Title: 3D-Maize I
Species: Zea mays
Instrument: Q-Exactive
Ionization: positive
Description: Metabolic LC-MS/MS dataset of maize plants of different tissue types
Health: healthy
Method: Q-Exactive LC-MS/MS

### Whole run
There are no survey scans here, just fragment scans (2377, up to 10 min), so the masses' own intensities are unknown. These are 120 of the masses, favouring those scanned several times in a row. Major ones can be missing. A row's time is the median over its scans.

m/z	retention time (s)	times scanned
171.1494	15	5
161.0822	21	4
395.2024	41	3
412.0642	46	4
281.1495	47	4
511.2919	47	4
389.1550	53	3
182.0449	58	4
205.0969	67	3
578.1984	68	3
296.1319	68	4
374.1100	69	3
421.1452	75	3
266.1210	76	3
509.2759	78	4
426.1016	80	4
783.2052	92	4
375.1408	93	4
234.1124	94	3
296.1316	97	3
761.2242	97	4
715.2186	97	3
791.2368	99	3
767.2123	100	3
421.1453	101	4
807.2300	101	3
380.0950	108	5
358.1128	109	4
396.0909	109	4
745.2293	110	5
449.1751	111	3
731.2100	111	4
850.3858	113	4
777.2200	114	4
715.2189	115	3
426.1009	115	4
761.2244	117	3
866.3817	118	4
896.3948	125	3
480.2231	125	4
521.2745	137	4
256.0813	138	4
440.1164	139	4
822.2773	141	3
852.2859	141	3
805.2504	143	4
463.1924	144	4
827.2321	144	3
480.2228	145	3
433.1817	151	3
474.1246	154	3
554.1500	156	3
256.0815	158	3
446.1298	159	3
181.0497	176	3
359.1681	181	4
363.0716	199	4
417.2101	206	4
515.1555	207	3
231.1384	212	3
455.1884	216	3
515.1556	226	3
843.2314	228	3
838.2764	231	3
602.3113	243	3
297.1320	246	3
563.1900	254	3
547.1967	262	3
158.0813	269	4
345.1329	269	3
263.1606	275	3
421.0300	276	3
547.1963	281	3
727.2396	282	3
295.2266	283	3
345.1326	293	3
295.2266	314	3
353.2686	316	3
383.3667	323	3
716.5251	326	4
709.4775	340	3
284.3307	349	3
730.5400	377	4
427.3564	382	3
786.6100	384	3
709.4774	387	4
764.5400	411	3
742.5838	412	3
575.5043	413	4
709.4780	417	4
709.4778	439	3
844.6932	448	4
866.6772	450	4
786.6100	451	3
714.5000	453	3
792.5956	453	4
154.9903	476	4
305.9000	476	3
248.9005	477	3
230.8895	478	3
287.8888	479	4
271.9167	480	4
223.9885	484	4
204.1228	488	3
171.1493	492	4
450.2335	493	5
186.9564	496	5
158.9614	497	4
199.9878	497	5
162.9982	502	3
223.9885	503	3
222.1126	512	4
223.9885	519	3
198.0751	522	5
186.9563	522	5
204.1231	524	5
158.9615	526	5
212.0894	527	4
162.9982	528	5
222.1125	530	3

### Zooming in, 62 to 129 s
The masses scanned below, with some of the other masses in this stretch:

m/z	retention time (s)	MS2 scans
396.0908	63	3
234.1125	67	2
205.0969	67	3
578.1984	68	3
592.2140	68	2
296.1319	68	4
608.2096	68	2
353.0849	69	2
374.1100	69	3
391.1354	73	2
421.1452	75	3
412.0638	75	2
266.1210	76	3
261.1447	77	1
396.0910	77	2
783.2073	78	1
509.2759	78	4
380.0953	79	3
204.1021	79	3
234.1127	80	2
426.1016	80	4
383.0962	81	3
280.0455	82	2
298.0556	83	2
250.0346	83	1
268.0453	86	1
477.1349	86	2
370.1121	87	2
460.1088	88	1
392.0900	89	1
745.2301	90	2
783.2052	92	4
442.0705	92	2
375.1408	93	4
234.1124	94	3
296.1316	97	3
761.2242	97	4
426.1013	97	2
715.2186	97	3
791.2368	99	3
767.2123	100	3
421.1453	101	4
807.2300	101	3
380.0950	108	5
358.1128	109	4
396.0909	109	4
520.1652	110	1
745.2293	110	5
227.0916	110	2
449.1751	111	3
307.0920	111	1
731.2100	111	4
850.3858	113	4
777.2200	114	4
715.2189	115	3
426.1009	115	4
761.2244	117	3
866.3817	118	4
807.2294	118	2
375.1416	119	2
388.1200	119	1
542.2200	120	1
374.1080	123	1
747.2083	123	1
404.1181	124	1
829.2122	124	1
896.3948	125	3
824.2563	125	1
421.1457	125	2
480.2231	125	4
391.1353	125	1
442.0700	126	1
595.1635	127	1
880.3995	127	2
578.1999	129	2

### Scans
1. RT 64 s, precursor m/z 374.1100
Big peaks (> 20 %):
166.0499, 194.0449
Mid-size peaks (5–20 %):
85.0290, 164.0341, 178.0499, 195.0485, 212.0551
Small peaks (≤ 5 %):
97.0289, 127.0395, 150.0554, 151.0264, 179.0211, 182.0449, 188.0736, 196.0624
C15H19NO10, [M+H]+: DIMBOA + O-Hex or an isomer (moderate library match). COc1ccc2c(c1)OC(OC1OC(CO)C(O)C(O)C1O)C(=O)N2O. Compound class: Organic oxygen compounds > Organooxygen compounds.
Peaks:
  85.0290: C4H5O2+
  166.0499: C8H8NO3+
  178.0499: C9H8NO3+
  194.0449: C9H8NO4+
  212.0551: C9H10NO5+

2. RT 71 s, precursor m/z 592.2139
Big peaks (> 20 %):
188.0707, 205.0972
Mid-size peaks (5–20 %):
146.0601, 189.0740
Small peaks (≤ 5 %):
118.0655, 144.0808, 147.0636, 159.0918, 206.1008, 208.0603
Candidate ion formulas, none certain: C27H34N3O12+, score 0.20.

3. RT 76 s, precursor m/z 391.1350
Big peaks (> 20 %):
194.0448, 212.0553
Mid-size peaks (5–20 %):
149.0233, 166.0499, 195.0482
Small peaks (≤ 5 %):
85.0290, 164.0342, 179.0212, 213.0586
This mass peaks at the same time as that of scan 1, and the two masses fit one molecule, C15H19NO10, as [M+H]+ there and [M+NH4]+ here. [M+NH4]+ of C15H19NO10; probably DIMBOA + O-Hex, COc1ccc2c(c1)OC(OC1OC(CO)C(O)C(O)C1O)C(=O)N2O or a near isomer. (p = 0.87). Likely class: Organooxygen compounds.
Peaks:
  149.0233: C8H5O3+
  166.0499: C8H8NO3+
  194.0448: C9H8NO4+
  212.0553: C9H10NO5+

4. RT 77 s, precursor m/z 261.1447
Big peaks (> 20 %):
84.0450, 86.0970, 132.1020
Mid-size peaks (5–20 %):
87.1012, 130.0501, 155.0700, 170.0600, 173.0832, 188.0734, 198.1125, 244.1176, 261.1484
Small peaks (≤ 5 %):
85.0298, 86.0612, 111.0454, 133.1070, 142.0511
Putatively gamma-Glutamylleucine (C11H20N2O5, [M+H]+): CC(C)CC(NC(=O)CCC(N)C(=O)O)C(=O)O No standard was run, so an isomer is possible. Class: Carboxylic acids and derivatives.
Peaks:
  84.0450: C4H6NO+
  86.0612: C4H8NO+
  86.0970: C5H12N+
  130.0501: C5H8NO3+
  132.1020: C6H14NO2+
  142.0511: C6H8NO3+
  198.1125: C10H16NO3+ loss of CH5NO2
  244.1176: C11H18NO5+ loss of NH3

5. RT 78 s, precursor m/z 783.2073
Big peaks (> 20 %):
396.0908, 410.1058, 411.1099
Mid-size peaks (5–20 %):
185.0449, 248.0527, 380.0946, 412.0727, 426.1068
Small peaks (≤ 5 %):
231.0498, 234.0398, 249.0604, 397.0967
Best ion formula, uncertain: C31H40N2NaO20+. This ion alone may not settle the call. (p = 0.62).
Peaks:
  185.0449: C8H9O5+
  248.0527: C10H11NNaO5+
  396.0908: C15H19NNaO10+
  410.1058: C16H21NNaO10+

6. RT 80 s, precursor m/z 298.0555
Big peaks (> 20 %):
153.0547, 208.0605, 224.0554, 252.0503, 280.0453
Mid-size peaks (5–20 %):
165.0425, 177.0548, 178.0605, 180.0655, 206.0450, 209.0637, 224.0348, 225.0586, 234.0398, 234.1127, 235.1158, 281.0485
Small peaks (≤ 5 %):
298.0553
Ion formula C12H12NO8+; adduct and structure open. (p = 0.98).
Peaks:
  153.0547: C8H9O3+
  177.0548: C10H9O3+
  180.0655: C9H10NO3+
  206.0450: C10H8NO4+ loss of C2H4O4
  208.0605: C10H10NO4+ loss of C2H2O4
  224.0554: C10H10NO5+ loss of C2H2O3
  234.0398: C11H8NO5+ loss of CH2O2 + H2O
  252.0503: C11H10NO6+ loss of CH2O2
  280.0453: C12H10NO7+ loss of H2O
  298.0553: C12H12NO8+ (precursor)

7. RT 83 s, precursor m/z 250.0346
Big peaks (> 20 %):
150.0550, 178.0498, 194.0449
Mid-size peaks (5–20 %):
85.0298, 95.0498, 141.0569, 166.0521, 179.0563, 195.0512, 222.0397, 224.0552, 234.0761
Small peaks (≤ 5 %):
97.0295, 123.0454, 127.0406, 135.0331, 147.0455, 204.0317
Likely formula C11H7NO6 ([M+H]+, ion C11H8NO6+). (p = 0.73).
Peaks:
  150.0550: C8H8NO2+ loss of C3O4
  178.0498: C9H8NO3+ loss of C2O3
  194.0449: C9H8NO4+ loss of C2O2
  222.0397: C10H8NO5+ loss of CO

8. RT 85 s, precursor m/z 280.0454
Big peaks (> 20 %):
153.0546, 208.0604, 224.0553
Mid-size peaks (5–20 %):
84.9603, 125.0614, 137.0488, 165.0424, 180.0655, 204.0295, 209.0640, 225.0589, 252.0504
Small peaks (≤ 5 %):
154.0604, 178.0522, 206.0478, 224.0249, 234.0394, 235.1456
Ion formula C12H10NO7+; adduct and structure open. This ion alone may not settle the call. (p = 0.96).
Peaks:
  180.0655: C9H10NO3+ loss of C3O4
  204.0295: C10H6NO4+ loss of C2H4O3
  208.0604: C10H10NO4+ loss of C2O3
  224.0553: C10H10NO5+ loss of C2O2
  234.0394: C11H8NO5+ loss of CH2O2
  252.0504: C11H10NO6+ loss of CO

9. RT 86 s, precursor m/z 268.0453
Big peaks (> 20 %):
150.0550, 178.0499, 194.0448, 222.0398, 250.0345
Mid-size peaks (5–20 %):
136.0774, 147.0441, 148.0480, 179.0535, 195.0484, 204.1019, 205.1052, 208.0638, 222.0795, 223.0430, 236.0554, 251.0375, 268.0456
Likely formula C11H9NO7 ([M+H]+, ion C11H10NO7+). (p = 0.89).
Peaks:
  147.0441: C9H7O2+
  150.0550: C8H8NO2+
  178.0499: C9H8NO3+ loss of C2H2O4
  194.0448: C9H8NO4+ loss of C2H2O3
  222.0398: C10H8NO5+ loss of CH2O2
  250.0345: C11H8NO6+ loss of H2O
  268.0456: C11H10NO7+ (precursor)

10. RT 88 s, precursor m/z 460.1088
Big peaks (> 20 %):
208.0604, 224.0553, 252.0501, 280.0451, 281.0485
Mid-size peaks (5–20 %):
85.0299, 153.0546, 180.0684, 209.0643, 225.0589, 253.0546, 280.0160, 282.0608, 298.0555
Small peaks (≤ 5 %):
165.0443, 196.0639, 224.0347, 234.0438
Losses from the precursor: C6H10O5 to 298.0555, C6H12O6 to 280.0451.

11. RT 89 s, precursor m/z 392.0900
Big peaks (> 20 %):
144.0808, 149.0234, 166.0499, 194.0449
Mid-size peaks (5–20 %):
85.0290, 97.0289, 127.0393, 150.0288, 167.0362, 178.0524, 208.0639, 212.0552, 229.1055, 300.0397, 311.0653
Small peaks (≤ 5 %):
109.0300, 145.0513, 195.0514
Low-mass fragments fit 144.0808 C10H10N+, 97.0289 C5H5O2+, 85.0290 C4H5O2+.

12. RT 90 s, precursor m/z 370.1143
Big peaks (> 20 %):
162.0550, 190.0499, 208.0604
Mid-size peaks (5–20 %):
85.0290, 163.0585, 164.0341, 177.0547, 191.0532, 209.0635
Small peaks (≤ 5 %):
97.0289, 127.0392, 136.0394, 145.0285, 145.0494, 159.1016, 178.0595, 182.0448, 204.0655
Likely formula C16H19NO9 ([M+H]+, ion C16H20NO9+). (p = 0.98).
Peaks:
  85.0290: C4H5O2+
  97.0289: C5H5O2+
  127.0392: C6H7O3+
  145.0285: C9H5O2+
  159.1016: C8H15O3+
  162.0550: C9H8NO2+
  164.0341: C8H6NO3+
  177.0547: C10H9O3+
  190.0499: C10H8NO3+
  204.0655: C11H10NO3+
  208.0604: C10H10NO4+
Candidates for C16H19NO9 [M+H]+, with the chance of each:
  7-hydroxy-2-oxindole-3-acetic acid beta-glucoside, O=C(O)CC1C(=O)Nc2c(OC3OC(CO)C(O)C(O)C3O)cccc21 0.15
  something else 0.85

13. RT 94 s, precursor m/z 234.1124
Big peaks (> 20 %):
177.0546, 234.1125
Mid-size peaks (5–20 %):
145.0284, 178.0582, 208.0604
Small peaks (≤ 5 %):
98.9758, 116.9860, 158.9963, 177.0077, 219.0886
Ion formula C13H16NO3+; adduct and structure open. (p = 1.00).
Peaks:
  145.0284: C9H5O2+ loss of C4H11NO
  177.0546: C10H9O3+ loss of C3H7N
  234.1125: C13H16NO3+ (precursor)

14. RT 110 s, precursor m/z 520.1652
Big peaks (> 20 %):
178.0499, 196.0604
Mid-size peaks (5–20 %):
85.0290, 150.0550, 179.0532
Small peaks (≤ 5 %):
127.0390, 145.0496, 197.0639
Ion formula C21H30NO14+; adduct and structure open. (p = 1.00).
Peaks:
  85.0290: C4H5O2+
  150.0550: C8H8NO2+
  178.0499: C9H8NO3+
  196.0604: C9H10NO4+

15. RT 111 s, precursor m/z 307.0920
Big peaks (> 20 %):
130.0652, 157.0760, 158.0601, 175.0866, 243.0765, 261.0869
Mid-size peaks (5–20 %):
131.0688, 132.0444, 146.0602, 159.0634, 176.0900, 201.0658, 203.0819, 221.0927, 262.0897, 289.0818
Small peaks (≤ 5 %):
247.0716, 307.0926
Likely formula C14H14N2O6 ([M+H]+, ion C14H15N2O6+). (p = 0.98).
Peaks:
  130.0652: C9H8N+
  132.0444: C8H6NO+
  146.0602: C9H8NO+
  157.0760: C10H9N2+
  158.0601: C10H8NO+
  175.0866: C10H11N2O+
  201.0658: C11H9N2O2+
  203.0819: C11H11N2O2+
  221.0927: C11H13N2O3+ loss of C3H2O3
  243.0765: C13H11N2O3+ loss of CH2O2 + H2O
  247.0716: C12H11N2O4+ loss of C2H4O2
  261.0869: C13H13N2O4+ loss of CH2O2
  289.0818: C14H13N2O5+ loss of H2O
  307.0926: C14H15N2O6+ (precursor)

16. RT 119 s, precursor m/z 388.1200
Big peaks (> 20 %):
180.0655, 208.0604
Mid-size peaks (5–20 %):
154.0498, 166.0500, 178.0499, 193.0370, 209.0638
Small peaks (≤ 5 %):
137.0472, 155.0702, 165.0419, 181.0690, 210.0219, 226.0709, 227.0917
Candidate ion formulas, none certain: C20H22NO5S+, score 0.32.

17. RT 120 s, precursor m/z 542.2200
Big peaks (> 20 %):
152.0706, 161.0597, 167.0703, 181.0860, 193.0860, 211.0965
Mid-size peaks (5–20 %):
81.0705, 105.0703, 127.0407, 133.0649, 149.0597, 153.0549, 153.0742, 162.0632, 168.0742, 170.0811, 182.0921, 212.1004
Low-mass fragments fit 105.0703 C8H9+, 81.0705 C6H9+.

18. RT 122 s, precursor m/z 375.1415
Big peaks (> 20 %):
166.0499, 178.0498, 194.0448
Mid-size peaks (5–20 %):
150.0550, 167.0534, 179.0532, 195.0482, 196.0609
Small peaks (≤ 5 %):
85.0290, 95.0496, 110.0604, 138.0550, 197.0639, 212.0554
Likely formula C15H19NO9 ([M+NH4]+, ion C15H23N2O9+). (p = 0.96).
Peaks:
  150.0550: C8H8NO2+
  166.0499: C8H8NO3+
  178.0498: C9H8NO3+
  194.0448: C9H8NO4+
  196.0609: C9H10NO4+
Candidates for C15H19NO9 [M+NH4]+, with the chance of each:
  HMBOA + O-Hex, COc1ccc2c(c1)OC(OC1OC(CO)C(O)C(O)C1O)C(=O)N2 0.40
  COc1ccc2c(c1)OC(C1OC(CO)C(O)C(O)C1O)C(=O)N2O 0.03
  something else 0.57

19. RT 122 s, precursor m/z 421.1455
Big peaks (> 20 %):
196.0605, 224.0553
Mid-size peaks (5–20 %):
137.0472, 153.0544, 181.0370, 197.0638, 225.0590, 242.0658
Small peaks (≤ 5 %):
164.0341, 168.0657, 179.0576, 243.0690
[M+NH4]+ of C16H21NO11; probably COc1ccc2c(c1OC)OC(OC1OC(CO)C(O)C(O)C1O)C(=O)N2O or a near isomer. (p = 0.72). Likely class: Organooxygen compounds.
Peaks:
  153.0544: C8H9O3+
  181.0370: C8H7NO4+•
  196.0605: C9H10NO4+
  224.0553: C10H10NO5+
  242.0658: C10H12NO6+

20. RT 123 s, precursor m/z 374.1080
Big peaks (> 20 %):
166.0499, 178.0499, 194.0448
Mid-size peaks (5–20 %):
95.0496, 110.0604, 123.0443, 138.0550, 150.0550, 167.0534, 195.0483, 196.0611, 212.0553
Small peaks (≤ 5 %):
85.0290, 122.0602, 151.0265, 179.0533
C15H19NO10, [M+H]+: DIMBOA + O-Hex or an isomer (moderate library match). COc1ccc2c(c1)OC(OC1OC(CO)C(O)C(O)C1O)C(=O)N2O. Class: Organic oxygen compounds > Organooxygen compounds.
Peaks:
  85.0290: C4H5O2+
  95.0496: C6H7O+
  110.0604: C6H8NO+
  122.0602: C7H8NO+
  138.0550: C7H8NO2+
  166.0499: C8H8NO3+
  178.0499: C9H8NO3+
  194.0448: C9H8NO4+
  196.0611: C9H10NO4+
  212.0553: C9H10NO5+

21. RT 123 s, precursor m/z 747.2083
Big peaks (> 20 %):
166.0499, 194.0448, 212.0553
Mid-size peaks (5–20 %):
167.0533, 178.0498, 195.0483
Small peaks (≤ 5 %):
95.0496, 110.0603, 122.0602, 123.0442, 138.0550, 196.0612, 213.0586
Elutes with scan 20, and together they fit one molecule, C15H19NO10, as [M+H]+ there and [2M+H]+ here. So this ion is probably C30H39N2O20+.
Peaks:
  110.0603: C6H8NO+
  166.0499: C8H8NO3+
  178.0498: C9H8NO3+
  194.0448: C9H8NO4+
  196.0612: C9H10NO4+
  212.0553: C9H10NO5+

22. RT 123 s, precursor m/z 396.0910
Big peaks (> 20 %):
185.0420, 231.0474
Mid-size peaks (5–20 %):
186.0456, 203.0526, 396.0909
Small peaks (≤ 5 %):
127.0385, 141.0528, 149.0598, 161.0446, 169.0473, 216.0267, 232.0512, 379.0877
[M+Na]+ of C15H19NO10; probably DIMBOA + O-Hex, COc1ccc2c(c1)OC(OC1OC(CO)C(O)C(O)C1O)C(=O)N2O or a near isomer. (p = 0.85).
Peaks:
  185.0420: C6H10NaO5+
  203.0526: C6H12NaO6+
  231.0474: C7H12NaO7+
  396.0909: C15H19NNaO10+ (precursor)

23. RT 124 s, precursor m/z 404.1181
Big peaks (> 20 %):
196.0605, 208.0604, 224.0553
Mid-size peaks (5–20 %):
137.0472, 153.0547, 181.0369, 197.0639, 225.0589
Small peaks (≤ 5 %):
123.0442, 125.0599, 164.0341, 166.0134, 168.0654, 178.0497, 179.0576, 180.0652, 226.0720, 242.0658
Comes out with scan 19, and together they fit one molecule, C16H21NO11, as [M+NH4]+ there and [M+H]+ here. [M+H]+ of C16H21NO11; a weak lead is COc1ccc2c(c1OC)OC(OC1OC(CO)C(O)C(O)C1O)C(=O)N2O or something close to it. (p = 0.58). Likely class: Organooxygen compounds.
Peaks:
  137.0472: C7H7NO2+•
  153.0547: C8H9O3+
  178.0497: C9H8NO3+
  181.0369: C8H7NO4+•
  196.0605: C9H10NO4+
  208.0604: C10H10NO4+
  224.0553: C10H10NO5+
  226.0720: C10H12NO5+
  242.0658: C10H12NO6+

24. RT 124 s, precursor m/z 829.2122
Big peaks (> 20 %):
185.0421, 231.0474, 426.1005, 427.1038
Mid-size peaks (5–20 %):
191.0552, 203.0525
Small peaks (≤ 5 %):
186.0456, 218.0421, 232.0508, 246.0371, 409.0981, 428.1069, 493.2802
Appears at about the same time as scan 19, and the two masses fit one molecule, C16H21NO11, as [M+NH4]+ there and [2M+Na]+ here. The ion is then C32H42N2NaO22+.
Peaks:
  185.0421: C6H10NaO5+
  191.0552: C7H11O6+

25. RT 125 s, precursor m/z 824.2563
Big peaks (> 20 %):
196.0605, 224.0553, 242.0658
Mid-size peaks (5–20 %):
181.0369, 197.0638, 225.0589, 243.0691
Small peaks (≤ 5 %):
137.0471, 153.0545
Appears at about the same time as scan 19, and the two masses fit one molecule, C16H21NO11, as [M+NH4]+ there and [2M+NH4]+ here. So this ion is probably C32H46N3O22+.
Peaks:
  153.0545: C8H9O3+
  181.0369: C8H7NO4+•
  196.0605: C9H10NO4+
  224.0553: C10H10NO5+
  242.0658: C10H12NO6+

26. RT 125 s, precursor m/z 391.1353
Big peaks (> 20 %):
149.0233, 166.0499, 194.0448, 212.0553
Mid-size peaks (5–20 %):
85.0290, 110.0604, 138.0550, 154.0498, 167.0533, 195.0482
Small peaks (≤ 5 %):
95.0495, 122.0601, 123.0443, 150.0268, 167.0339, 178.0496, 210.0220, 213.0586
Comes out with scan 20, and together they fit one molecule, C15H19NO10, as [M+H]+ there and [M+NH4]+ here. [M+NH4]+ of C15H19NO10; probably DIMBOA + O-Hex, COc1ccc2c(c1)OC(OC1OC(CO)C(O)C(O)C1O)C(=O)N2O or a near isomer. (p = 0.90). Likely class: Organooxygen compounds.
Peaks:
  85.0290: C4H5O2+
  110.0604: C6H8NO+
  138.0550: C7H8NO2+
  149.0233: C8H5O3+
  154.0498: C7H8NO3+
  166.0499: C8H8NO3+
  194.0448: C9H8NO4+
  212.0553: C9H10NO5+

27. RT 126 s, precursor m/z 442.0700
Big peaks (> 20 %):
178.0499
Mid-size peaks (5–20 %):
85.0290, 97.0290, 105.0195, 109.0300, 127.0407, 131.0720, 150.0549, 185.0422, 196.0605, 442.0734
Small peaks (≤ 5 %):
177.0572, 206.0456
Low-mass fragments fit 97.0290 C5H5O2+, 85.0290 C4H5O2+.

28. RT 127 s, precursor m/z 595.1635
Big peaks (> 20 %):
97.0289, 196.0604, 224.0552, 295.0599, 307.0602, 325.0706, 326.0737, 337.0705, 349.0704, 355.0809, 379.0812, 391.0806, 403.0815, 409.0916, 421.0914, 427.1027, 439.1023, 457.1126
Ion formula C27H31O15+; adduct and structure open. A better scan would help confirm this.

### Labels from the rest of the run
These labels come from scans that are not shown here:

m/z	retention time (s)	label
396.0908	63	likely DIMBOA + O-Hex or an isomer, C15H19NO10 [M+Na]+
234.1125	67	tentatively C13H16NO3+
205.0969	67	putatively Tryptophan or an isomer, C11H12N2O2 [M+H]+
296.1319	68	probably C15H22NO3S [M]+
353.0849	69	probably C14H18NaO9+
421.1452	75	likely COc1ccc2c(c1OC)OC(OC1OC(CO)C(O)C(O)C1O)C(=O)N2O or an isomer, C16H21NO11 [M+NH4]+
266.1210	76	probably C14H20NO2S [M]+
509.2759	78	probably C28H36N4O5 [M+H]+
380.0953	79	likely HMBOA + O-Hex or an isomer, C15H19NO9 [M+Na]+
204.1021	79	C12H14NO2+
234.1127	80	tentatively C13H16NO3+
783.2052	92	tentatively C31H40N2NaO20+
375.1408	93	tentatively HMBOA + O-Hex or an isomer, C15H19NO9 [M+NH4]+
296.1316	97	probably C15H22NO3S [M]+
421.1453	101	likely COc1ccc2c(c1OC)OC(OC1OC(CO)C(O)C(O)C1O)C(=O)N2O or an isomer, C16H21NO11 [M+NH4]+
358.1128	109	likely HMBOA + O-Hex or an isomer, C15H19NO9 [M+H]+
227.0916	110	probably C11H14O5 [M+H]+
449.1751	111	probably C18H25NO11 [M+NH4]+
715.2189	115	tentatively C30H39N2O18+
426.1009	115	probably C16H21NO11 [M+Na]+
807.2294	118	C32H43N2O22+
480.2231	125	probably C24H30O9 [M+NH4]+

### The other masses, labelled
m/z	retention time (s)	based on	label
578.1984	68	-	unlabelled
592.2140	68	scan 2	unlabelled
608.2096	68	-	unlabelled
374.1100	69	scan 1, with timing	probably [M+H]+ of the molecule that gives 391.1354 (likely DIMBOA + O-Hex or an isomer)
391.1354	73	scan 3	likely DIMBOA + O-Hex or an isomer, C15H19NO10 [M+NH4]+
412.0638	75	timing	probably [M+K]+ of the molecule that gives 391.1354 (likely DIMBOA + O-Hex or an isomer)
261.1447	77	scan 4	putatively gamma-Glutamylleucine or an isomer, C11H20N2O5 [M+H]+
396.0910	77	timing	probably [M+Na]+ of the molecule that gives 391.1354 (likely DIMBOA + O-Hex or an isomer)
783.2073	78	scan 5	tentatively C31H40N2NaO20+
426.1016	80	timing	probably [M+Na]+ of the molecule that gives 421.1452 (C16H21NO11)
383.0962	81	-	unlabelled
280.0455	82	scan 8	probably C12H10NO7+
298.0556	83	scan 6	C12H12NO8+
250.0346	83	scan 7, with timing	probably [M+H-H2O]+ of the molecule that gives 268.0453 (C11H9NO7)
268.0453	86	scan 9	probably C11H9NO7 [M+H]+
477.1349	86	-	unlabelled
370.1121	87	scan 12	probably C16H19NO9 [M+H]+
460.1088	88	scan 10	unlabelled
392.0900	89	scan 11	unlabelled
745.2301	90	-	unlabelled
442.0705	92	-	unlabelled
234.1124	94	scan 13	C13H16NO3+
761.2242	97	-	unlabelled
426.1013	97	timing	probably [M+Na]+ of the molecule that gives 421.1453 (C16H21NO11)
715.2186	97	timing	probably [2M+H]+ of the molecule that gives 375.1408 (tentatively HMBOA + O-Hex or an isomer)
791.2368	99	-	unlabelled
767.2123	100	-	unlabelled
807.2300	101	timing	probably [2M+H]+ of the molecule that gives 421.1453 (C16H21NO11)
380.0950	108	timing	probably [M+Na]+ of the molecule that gives 358.1128 (likely HMBOA + O-Hex or an isomer)
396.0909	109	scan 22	likely DIMBOA + O-Hex or an isomer, C15H19NO10 [M+Na]+
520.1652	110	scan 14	C21H30NO14+
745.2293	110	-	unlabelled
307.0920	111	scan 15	probably C14H14N2O6 [M+H]+
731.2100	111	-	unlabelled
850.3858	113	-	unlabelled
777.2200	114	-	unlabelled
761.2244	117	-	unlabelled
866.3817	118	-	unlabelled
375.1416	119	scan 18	probably C15H19NO9 [M+NH4]+
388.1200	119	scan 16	unlabelled
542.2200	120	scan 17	unlabelled
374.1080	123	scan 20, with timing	probably [M+H]+ of the molecule that gives 391.1353 (likely DIMBOA + O-Hex or an isomer)
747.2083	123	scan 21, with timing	probably [2M+H]+ of the molecule that gives 391.1353 (likely DIMBOA + O-Hex or an isomer)
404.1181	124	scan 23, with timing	probably [M+H]+ of the molecule that gives 421.1457 (C16H21NO11)
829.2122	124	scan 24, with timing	probably [2M+Na]+ of the molecule that gives 421.1457 (C16H21NO11)
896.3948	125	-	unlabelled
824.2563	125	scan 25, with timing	probably [2M+NH4]+ of the molecule that gives 421.1457 (C16H21NO11)
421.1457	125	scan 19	likely COc1ccc2c(c1OC)OC(OC1OC(CO)C(O)C(O)C1O)C(=O)N2O or an isomer, C16H21NO11 [M+NH4]+
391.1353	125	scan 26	likely DIMBOA + O-Hex or an isomer, C15H19NO10 [M+NH4]+
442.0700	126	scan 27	unlabelled
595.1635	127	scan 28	probably C27H31O15+
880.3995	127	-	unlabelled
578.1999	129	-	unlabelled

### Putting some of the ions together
- At 73 s, 4 masses probably come from one molecule, likely DIMBOA + O-Hex or an isomer (C15H19NO10): 391.1354 [M+NH4]+, 374.1100 [M+H]+, 396.0910 [M+Na]+ and 412.0638 [M+K]+.
- At 75 s, 2 masses probably come from one molecule, likely COc1ccc2c(c1OC)OC(OC1OC(CO)C(O)C(O)C1O)C(=O)N2O or an isomer (C16H21NO11): 421.1452 [M+NH4]+ and 426.1016 [M+Na]+.
- At 86 s, 2 masses probably come from one molecule, C11H9NO7: 268.0453 [M+H]+ and 250.0346 [M+H-H2O]+.
- At 93 s, 2 masses probably come from one molecule, tentatively HMBOA + O-Hex or an isomer (C15H19NO9): 375.1408 [M+NH4]+ and 715.2186 [2M+H]+.
- At 101 s, 3 masses probably come from one molecule, likely COc1ccc2c(c1OC)OC(OC1OC(CO)C(O)C(O)C1O)C(=O)N2O or an isomer (C16H21NO11): 421.1453 [M+NH4]+, 426.1013 [M+Na]+ and 807.2300 [2M+H]+.
- At 109 s, 2 masses probably come from one molecule, likely HMBOA + O-Hex or an isomer (C15H19NO9): 358.1128 [M+H]+ and 380.0950 [M+Na]+.
- At 125 s, 4 masses probably come from one molecule, likely COc1ccc2c(c1OC)OC(OC1OC(CO)C(O)C(O)C1O)C(=O)N2O or an isomer (C16H21NO11): 421.1457 [M+NH4]+, 404.1181 [M+H]+, 829.2122 [2M+Na]+ and 824.2563 [2M+NH4]+.
- At 125 s, 3 masses probably come from one molecule, likely DIMBOA + O-Hex or an isomer (C15H19NO10): 391.1353 [M+NH4]+, 374.1080 [M+H]+ and 747.2083 [2M+H]+.